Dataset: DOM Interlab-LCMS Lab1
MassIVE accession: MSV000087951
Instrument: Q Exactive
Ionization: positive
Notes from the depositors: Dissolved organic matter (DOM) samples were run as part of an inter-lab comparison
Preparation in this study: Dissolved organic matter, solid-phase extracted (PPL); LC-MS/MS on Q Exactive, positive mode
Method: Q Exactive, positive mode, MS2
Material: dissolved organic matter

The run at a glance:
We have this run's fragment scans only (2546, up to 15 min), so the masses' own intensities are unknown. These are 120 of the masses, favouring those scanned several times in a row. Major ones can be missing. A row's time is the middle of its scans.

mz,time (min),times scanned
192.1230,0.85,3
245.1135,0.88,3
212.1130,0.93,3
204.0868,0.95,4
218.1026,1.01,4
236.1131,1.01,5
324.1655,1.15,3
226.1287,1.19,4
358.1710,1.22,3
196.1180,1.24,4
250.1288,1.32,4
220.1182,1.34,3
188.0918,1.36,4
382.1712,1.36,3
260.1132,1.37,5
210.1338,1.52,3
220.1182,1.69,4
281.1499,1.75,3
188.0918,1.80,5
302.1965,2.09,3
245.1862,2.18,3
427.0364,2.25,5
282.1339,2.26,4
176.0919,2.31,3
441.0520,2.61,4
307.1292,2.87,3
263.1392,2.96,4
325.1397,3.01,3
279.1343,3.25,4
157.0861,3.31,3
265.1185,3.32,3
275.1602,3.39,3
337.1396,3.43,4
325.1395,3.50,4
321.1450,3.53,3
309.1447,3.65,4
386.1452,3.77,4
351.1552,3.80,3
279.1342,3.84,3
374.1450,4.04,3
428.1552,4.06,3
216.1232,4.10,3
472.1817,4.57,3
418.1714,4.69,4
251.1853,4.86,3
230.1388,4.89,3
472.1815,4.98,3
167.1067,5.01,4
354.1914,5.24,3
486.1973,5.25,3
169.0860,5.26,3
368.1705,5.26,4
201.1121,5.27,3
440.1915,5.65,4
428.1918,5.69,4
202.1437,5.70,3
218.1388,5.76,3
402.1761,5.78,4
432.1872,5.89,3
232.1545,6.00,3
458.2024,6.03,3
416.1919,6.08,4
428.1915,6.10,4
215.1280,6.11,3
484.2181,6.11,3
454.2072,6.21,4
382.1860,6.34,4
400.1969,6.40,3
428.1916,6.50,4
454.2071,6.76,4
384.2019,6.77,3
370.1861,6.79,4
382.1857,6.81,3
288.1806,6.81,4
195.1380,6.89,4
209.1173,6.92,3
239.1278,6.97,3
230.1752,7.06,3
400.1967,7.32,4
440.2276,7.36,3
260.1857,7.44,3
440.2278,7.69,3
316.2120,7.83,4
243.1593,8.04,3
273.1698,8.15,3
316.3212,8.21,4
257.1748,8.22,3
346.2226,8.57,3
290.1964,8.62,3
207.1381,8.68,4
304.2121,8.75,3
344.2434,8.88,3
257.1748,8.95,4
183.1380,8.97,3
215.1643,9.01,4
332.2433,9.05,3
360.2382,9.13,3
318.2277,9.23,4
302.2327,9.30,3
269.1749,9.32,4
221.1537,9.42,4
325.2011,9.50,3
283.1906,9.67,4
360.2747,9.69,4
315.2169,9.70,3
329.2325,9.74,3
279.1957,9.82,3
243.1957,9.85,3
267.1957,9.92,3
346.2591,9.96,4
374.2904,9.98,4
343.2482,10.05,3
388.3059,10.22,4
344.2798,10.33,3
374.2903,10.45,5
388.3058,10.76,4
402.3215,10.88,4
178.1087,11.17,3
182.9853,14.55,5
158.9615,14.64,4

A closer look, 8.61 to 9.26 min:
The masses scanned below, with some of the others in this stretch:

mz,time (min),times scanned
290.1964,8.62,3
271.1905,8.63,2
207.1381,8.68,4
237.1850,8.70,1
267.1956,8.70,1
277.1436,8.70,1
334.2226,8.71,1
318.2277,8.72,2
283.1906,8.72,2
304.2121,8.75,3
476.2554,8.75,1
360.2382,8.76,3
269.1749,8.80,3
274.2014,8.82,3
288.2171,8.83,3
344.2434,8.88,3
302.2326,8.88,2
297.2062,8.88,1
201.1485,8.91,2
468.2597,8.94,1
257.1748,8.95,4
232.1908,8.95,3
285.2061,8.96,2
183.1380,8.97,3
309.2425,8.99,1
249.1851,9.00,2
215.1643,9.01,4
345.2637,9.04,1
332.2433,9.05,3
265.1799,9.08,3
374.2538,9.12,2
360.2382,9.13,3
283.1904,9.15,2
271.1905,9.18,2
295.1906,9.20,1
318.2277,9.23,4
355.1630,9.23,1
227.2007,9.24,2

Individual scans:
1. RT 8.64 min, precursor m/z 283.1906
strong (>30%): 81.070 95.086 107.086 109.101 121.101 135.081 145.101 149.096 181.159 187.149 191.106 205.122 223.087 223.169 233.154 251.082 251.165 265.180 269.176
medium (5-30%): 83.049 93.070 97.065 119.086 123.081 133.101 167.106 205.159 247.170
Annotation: Ion formula C16H27O4+; adduct and structure open. (p = 0.99).
Annotated peaks: 81.070 C6H9+; 83.049 C5H7O+; 93.070 C7H9+; 95.086 C7H11+; 97.065 C6H9O+; 107.086 C8H11+; 109.101 C8H13+; 119.086 C9H11+; 121.101 C9H13+; 123.081 C8H11O+; 133.101 C10H13+; 135.081 C9H11O+; 145.101 C11H13+; 149.096 C10H13O+; 167.106 C10H15O2+; 181.159 C12H21O+; 187.149 C14H19+; 205.122 C13H17O2+; 205.159 C14H21O+ (C2H6O3 lost); 223.169 C14H23O2+ (C2H4O2 lost); 233.154 C15H21O2+; 247.170 C16H23O2+ (2 H2O lost); 251.165 C15H23O3+ (CH4O lost); 265.180 C16H25O3+ (H2O lost); 269.176 C15H25O4+ (CH2 lost)

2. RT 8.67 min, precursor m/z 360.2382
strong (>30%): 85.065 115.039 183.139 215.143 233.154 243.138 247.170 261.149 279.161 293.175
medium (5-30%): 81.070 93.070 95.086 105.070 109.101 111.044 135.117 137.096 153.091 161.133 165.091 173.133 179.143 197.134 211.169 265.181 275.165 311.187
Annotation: C18H34NO6+; most likely C18H30O6 as [M+NH4]+. No structure assigned. (p = 0.97).
Annotated peaks: 81.070 C6H9+; 85.065 C5H9O+; 93.070 C7H9+; 95.086 C7H11+; 105.070 C8H9+; 109.101 C8H13+; 111.044 C6H7O2+; 115.039 C5H7O3+; 135.117 C10H15+; 137.096 C9H13O+; 153.091 C9H13O2+; 161.133 C12H17+; 165.091 C10H13O2+; 173.133 C13H17+; 179.143 C12H19O+; 183.139 C11H19O2+; 197.134 C15H17+; 211.169 C13H23O2+; 215.143 C15H19O+; 233.154 C15H21O2+; 243.138 C16H19O2+; 247.170 C16H23O2+; 261.149 C16H21O3+; 265.181 C16H25O3+; 275.165 C17H23O3+; 293.175 C17H25O4+

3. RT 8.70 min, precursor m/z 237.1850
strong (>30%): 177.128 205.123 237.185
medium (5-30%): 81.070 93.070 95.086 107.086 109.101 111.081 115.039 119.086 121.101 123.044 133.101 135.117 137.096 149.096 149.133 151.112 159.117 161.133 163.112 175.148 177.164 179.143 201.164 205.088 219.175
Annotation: Ion formula C15H25O2+; adduct and structure open. (p = 1.00).
Annotated peaks: 81.070 C6H9+; 93.070 C7H9+; 95.086 C7H11+; 107.086 C8H11+; 109.101 C8H13+; 111.081 C7H11O+; 119.086 C9H11+; 121.101 C9H13+; 123.044 C7H7O2+; 133.101 C10H13+; 135.117 C10H15+; 137.096 C9H13O+; 149.096 C10H13O+ (C5H12O lost); 149.133 C11H17+ (C4H8O2 lost); 151.112 C10H15O+ (C5H10O lost); 159.117 C12H15+; 161.133 C12H17+ (C3H8O2 lost); 163.112 C11H15O+ (C4H10O lost); 175.148 C13H19+ (C2H6O2 lost); 177.128 C12H17O+ (C3H8O lost); 177.164 C13H21+ (C2H4O2 lost); 179.143 C12H19O+ (C3H6O lost); 201.164 C15H21+ (2 H2O lost); 219.175 C15H23O+ (H2O lost); 237.185 C15H25O2+ (precursor)

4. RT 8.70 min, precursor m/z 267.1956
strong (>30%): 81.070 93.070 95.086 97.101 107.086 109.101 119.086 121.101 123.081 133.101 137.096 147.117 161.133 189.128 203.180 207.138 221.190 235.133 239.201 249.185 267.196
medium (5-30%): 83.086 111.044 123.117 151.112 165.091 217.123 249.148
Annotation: Ion formula C16H27O3+; adduct and structure open. (p = 1.00).
Annotated peaks: 81.070 C6H9+; 83.086 C6H11+; 93.070 C7H9+; 95.086 C7H11+; 97.101 C7H13+; 107.086 C8H11+; 109.101 C8H13+; 111.044 C6H7O2+; 119.086 C9H11+; 121.101 C9H13+; 123.081 C8H11O+; 123.117 C9H15+; 133.101 C10H13+; 137.096 C9H13O+; 147.117 C11H15+; 151.112 C10H15O+; 161.133 C12H17+; 165.091 C10H13O2+; 189.128 C13H17O+; 203.180 C15H23+ (CH2O2 + H2O lost); 207.138 C13H19O2+ (C3H8O lost); 221.190 C15H25O+ (CH2O2 lost); 239.201 C15H27O2+ (CO lost); 249.185 C16H25O2+ (H2O lost); 267.196 C16H27O3+ (precursor)

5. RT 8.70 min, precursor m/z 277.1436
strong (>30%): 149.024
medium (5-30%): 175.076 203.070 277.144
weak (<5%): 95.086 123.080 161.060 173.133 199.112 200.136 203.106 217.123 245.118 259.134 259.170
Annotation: Ion formula C16H21O4+; adduct and structure open. (p = 1.00).
Annotated peaks: 149.024 C8H5O3+; 161.060 C10H9O2+; 175.076 C11H11O2+; 203.070 C12H11O3+ (C4H10O lost); 217.123 C14H17O2+ (C2H4O2 lost); 277.144 C16H21O4+ (precursor)

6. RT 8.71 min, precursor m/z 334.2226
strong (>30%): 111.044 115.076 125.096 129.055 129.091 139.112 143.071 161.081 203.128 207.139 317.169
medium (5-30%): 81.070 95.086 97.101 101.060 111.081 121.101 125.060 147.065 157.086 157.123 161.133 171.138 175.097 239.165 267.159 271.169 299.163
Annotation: C16H32NO6+; most likely C16H28O6 as [M+NH4]+. No structure assigned. (p = 0.89).
Annotated peaks: 81.070 C6H9+; 95.086 C7H11+; 97.101 C7H13+; 101.060 C5H9O2+; 111.044 C6H7O2+; 111.081 C7H11O+; 115.076 C6H11O2+; 121.101 C9H13+; 125.060 C7H9O2+; 125.096 C8H13O+; 129.055 C6H9O3+; 129.091 C7H13O2+; 139.112 C9H15O+; 143.071 C7H11O3+; 147.065 C6H11O4+; 157.086 C8H13O3+; 157.123 C9H17O2+; 161.081 C7H13O4+; 161.133 C12H17+; 171.138 C10H19O2+; 175.097 C8H15O4+; 203.128 C10H19O4+; 207.139 C13H19O2+; 239.165 C14H23O3+; 267.159 C15H23O4+

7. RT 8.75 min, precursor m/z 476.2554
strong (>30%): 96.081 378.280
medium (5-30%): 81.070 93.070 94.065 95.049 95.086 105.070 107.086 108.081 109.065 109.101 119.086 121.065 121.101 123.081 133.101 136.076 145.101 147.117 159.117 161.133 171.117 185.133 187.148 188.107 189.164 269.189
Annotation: Low-mass fragments fit 171.117 C13H15+, 161.133 C12H17+, 159.117 C12H15+, 147.117 C11H15+, 145.101 C11H13+, 136.076 C8H10NO+, 133.101 C10H13+, 123.081 C8H11O+, 121.101 C9H13+, 121.065 C8H9O+, 119.086 C9H11+, 109.101 C8H13+, 109.065 C7H9O+, 108.081 C7H10N+, 107.086 C8H11+, 105.070 C8H9+, 96.081 C6H10N+, 95.086 C7H11+, 95.049 C6H7O+, 94.065 C6H8N+, 93.070 C7H9+, 81.070 C6H9+. Often a marker: 136.076 (tyrosine immonium); isomers are possible.

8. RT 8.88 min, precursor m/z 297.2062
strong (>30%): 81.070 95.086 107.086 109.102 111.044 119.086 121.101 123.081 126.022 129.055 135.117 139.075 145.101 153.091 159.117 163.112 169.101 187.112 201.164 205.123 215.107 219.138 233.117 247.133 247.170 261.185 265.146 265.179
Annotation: Best ion formula, uncertain: C17H29O4+. (p = 0.52).
Annotated peaks: 81.070 C6H9+; 95.086 C7H11+; 107.086 C8H11+; 109.102 C8H13+; 111.044 C6H7O2+; 119.086 C9H11+; 121.101 C9H13+; 123.081 C8H11O+; 129.055 C6H9O3+; 135.117 C10H15+; 139.075 C8H11O2+; 145.101 C11H13+; 153.091 C9H13O2+; 159.117 C12H15+; 163.112 C11H15O+; 201.164 C15H21+; 219.138 C14H19O2+; 247.170 C16H23O2+; 261.185 C17H25O2+ (2 H2O lost); 265.179 C16H25O3+ (CH4O lost)

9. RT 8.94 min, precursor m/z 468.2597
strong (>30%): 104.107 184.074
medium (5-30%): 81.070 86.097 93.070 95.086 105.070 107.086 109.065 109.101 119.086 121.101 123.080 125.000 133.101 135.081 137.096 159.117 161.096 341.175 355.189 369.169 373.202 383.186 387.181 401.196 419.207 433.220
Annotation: Candidate ion formulas, none certain: C24H38NO8+, score 0.76. Under C24H38NO8+: fragment formulas: 419.207 C23H31O7+, 401.196 C23H29O6+, 387.181 C22H27O6+, 383.186 C23H27O5+, 373.202 C22H29O5+, 369.169 C22H25O5+, 341.175 C21H25O4+, 161.096 C11H13O+, 159.117 C12H15+, 137.096 C9H13O+, 135.081 C9H11O+, 133.101 C10H13+, 123.080 C8H11O+, 121.101 C9H13+, 119.086 C9H11+, 109.101 C8H13+, 109.065 C7H9O+, 107.086 C8H11+, 105.070 C8H9+, 95.086 C7H11+, 93.070 C7H9+, 81.070 C6H9+.

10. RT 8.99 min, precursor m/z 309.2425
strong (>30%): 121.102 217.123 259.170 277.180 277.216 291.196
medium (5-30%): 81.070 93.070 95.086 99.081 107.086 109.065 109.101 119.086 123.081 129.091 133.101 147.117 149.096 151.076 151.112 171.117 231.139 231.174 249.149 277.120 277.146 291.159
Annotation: Best ion formula, uncertain: C19H33O3+. (p = 0.82).
Annotated peaks: 81.070 C6H9+; 93.070 C7H9+; 95.086 C7H11+; 99.081 C6H11O+; 107.086 C8H11+; 109.065 C7H9O+; 109.101 C8H13+; 119.086 C9H11+; 121.102 C9H13+; 123.081 C8H11O+; 129.091 C7H13O2+; 133.101 C10H13+; 147.117 C11H15+; 149.096 C10H13O+; 151.076 C9H11O2+; 151.112 C10H15O+; 231.174 C16H23O+; 277.216 C18H29O2+ (CH4O lost)

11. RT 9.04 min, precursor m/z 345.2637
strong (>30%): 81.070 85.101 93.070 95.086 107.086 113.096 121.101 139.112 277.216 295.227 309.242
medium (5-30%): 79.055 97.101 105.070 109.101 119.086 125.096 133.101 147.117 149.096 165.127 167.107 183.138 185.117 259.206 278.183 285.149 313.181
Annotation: A weak lead: FA 18:1;O3 methyl ester, C19H36O5, [M+H]+. (p = 0.53).
Annotated peaks: 79.055 C6H7+; 81.070 C6H9+; 85.101 C6H13+; 93.070 C7H9+; 95.086 C7H11+; 97.101 C7H13+; 105.070 C8H9+; 107.086 C8H11+; 109.101 C8H13+; 113.096 C7H13O+; 119.086 C9H11+; 121.101 C9H13+; 125.096 C8H13O+; 133.101 C10H13+; 139.112 C9H15O+; 147.117 C11H15+; 149.096 C10H13O+; 165.127 C11H17O+; 167.107 C10H15O2+; 183.138 C11H19O2+; 185.117 C10H17O3+; 259.206 C18H27O+; 277.216 C18H29O2+; 295.227 C18H31O3+; 309.242 C19H33O3+ (2 H2O lost)

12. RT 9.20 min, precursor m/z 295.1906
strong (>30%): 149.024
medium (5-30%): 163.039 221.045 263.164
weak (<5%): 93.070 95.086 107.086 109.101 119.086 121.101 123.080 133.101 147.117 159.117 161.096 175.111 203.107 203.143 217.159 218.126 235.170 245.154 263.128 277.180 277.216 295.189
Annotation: C17H27O4+; most likely C17H26O4 as [M+H]+. No structure assigned. (p = 0.85).
Annotated peaks: 149.024 C8H5O3+; 245.154 C16H21O2+; 263.164 C16H23O3+ (CH4O lost); 295.189 C17H27O4+ (precursor)

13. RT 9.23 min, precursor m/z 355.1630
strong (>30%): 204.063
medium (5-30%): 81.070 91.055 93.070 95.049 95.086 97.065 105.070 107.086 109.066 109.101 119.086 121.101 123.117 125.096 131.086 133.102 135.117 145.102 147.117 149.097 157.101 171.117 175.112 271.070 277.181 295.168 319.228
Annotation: Low-mass fragments fit 171.117 C13H15+, 157.101 C12H13+, 149.097 C10H13O+, 147.117 C11H15+, 145.102 C11H13+, 135.117 C10H15+, 133.102 C10H13+, 131.086 C10H11+, 125.096 C8H13O+, 123.117 C9H15+, 121.101 C9H13+, 119.086 C9H11+, 109.101 C8H13+, 107.086 C8H11+, 105.070 C8H9+, 97.065 C6H9O+, 95.086 C7H11+, 95.049 C6H7O+, 91.055 C7H7+, 81.070 C6H9+.

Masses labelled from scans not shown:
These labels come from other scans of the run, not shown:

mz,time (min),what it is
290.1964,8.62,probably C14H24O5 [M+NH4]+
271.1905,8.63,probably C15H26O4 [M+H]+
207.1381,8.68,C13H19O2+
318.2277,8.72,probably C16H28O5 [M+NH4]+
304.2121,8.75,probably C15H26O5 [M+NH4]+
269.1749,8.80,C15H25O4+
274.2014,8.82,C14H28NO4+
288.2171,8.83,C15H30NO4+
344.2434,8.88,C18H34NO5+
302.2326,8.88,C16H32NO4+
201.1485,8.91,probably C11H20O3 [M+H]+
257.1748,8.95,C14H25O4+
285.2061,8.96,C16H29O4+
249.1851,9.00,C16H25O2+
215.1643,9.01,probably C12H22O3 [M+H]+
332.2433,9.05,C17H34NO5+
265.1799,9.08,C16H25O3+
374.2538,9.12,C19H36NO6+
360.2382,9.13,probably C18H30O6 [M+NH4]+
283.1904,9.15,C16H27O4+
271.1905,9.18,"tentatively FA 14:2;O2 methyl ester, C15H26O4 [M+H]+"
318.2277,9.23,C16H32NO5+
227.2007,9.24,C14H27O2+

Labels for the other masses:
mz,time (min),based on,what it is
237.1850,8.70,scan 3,C15H25O2+
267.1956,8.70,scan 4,C16H27O3+
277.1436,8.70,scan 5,C16H21O4+
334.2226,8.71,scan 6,probably C16H28O6 [M+NH4]+
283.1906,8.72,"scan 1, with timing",probably [M+H-H2O]+ of the molecule that gives 318.2277 (C16H28O5)
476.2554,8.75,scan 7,unknown
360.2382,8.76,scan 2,probably C18H30O6 [M+NH4]+
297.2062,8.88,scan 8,tentatively C17H29O4+
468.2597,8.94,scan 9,unknown
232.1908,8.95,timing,probably [M+NH4]+ of the molecule that gives 215.1643 (C12H22O3)
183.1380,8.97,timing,probably [M+H-H2O]+ of the molecule that gives 201.1485 (C11H20O3)
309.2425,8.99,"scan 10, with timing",probably [M+H-2H2O]+ of the molecule that gives 345.2637 (tentatively FA 18:1;O3 methyl ester)
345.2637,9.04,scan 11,"tentatively FA 18:1;O3 methyl ester, C19H36O5 [M+H]+"
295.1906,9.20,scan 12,probably C17H26O4 [M+H]+
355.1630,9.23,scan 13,unknown

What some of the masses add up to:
- At 8.72 min, 2 masses probably come from one molecule, C16H28O5: 318.2277 [M+NH4]+ and 283.1906 [M+H-H2O]+.
- At 8.91 min, 2 masses probably come from one molecule, C11H20O3: 201.1485 [M+H]+ and 183.1380 [M+H-H2O]+.
- At 9.01 min, 2 masses probably come from one molecule, C12H22O3: 215.1643 [M+H]+ and 232.1908 [M+NH4]+.
- At 9.04 min, 2 masses probably come from one molecule, tentatively FA 18:1;O3 methyl ester (C19H36O5): 345.2637 [M+H]+ and 309.2425 [M+H-2H2O]+.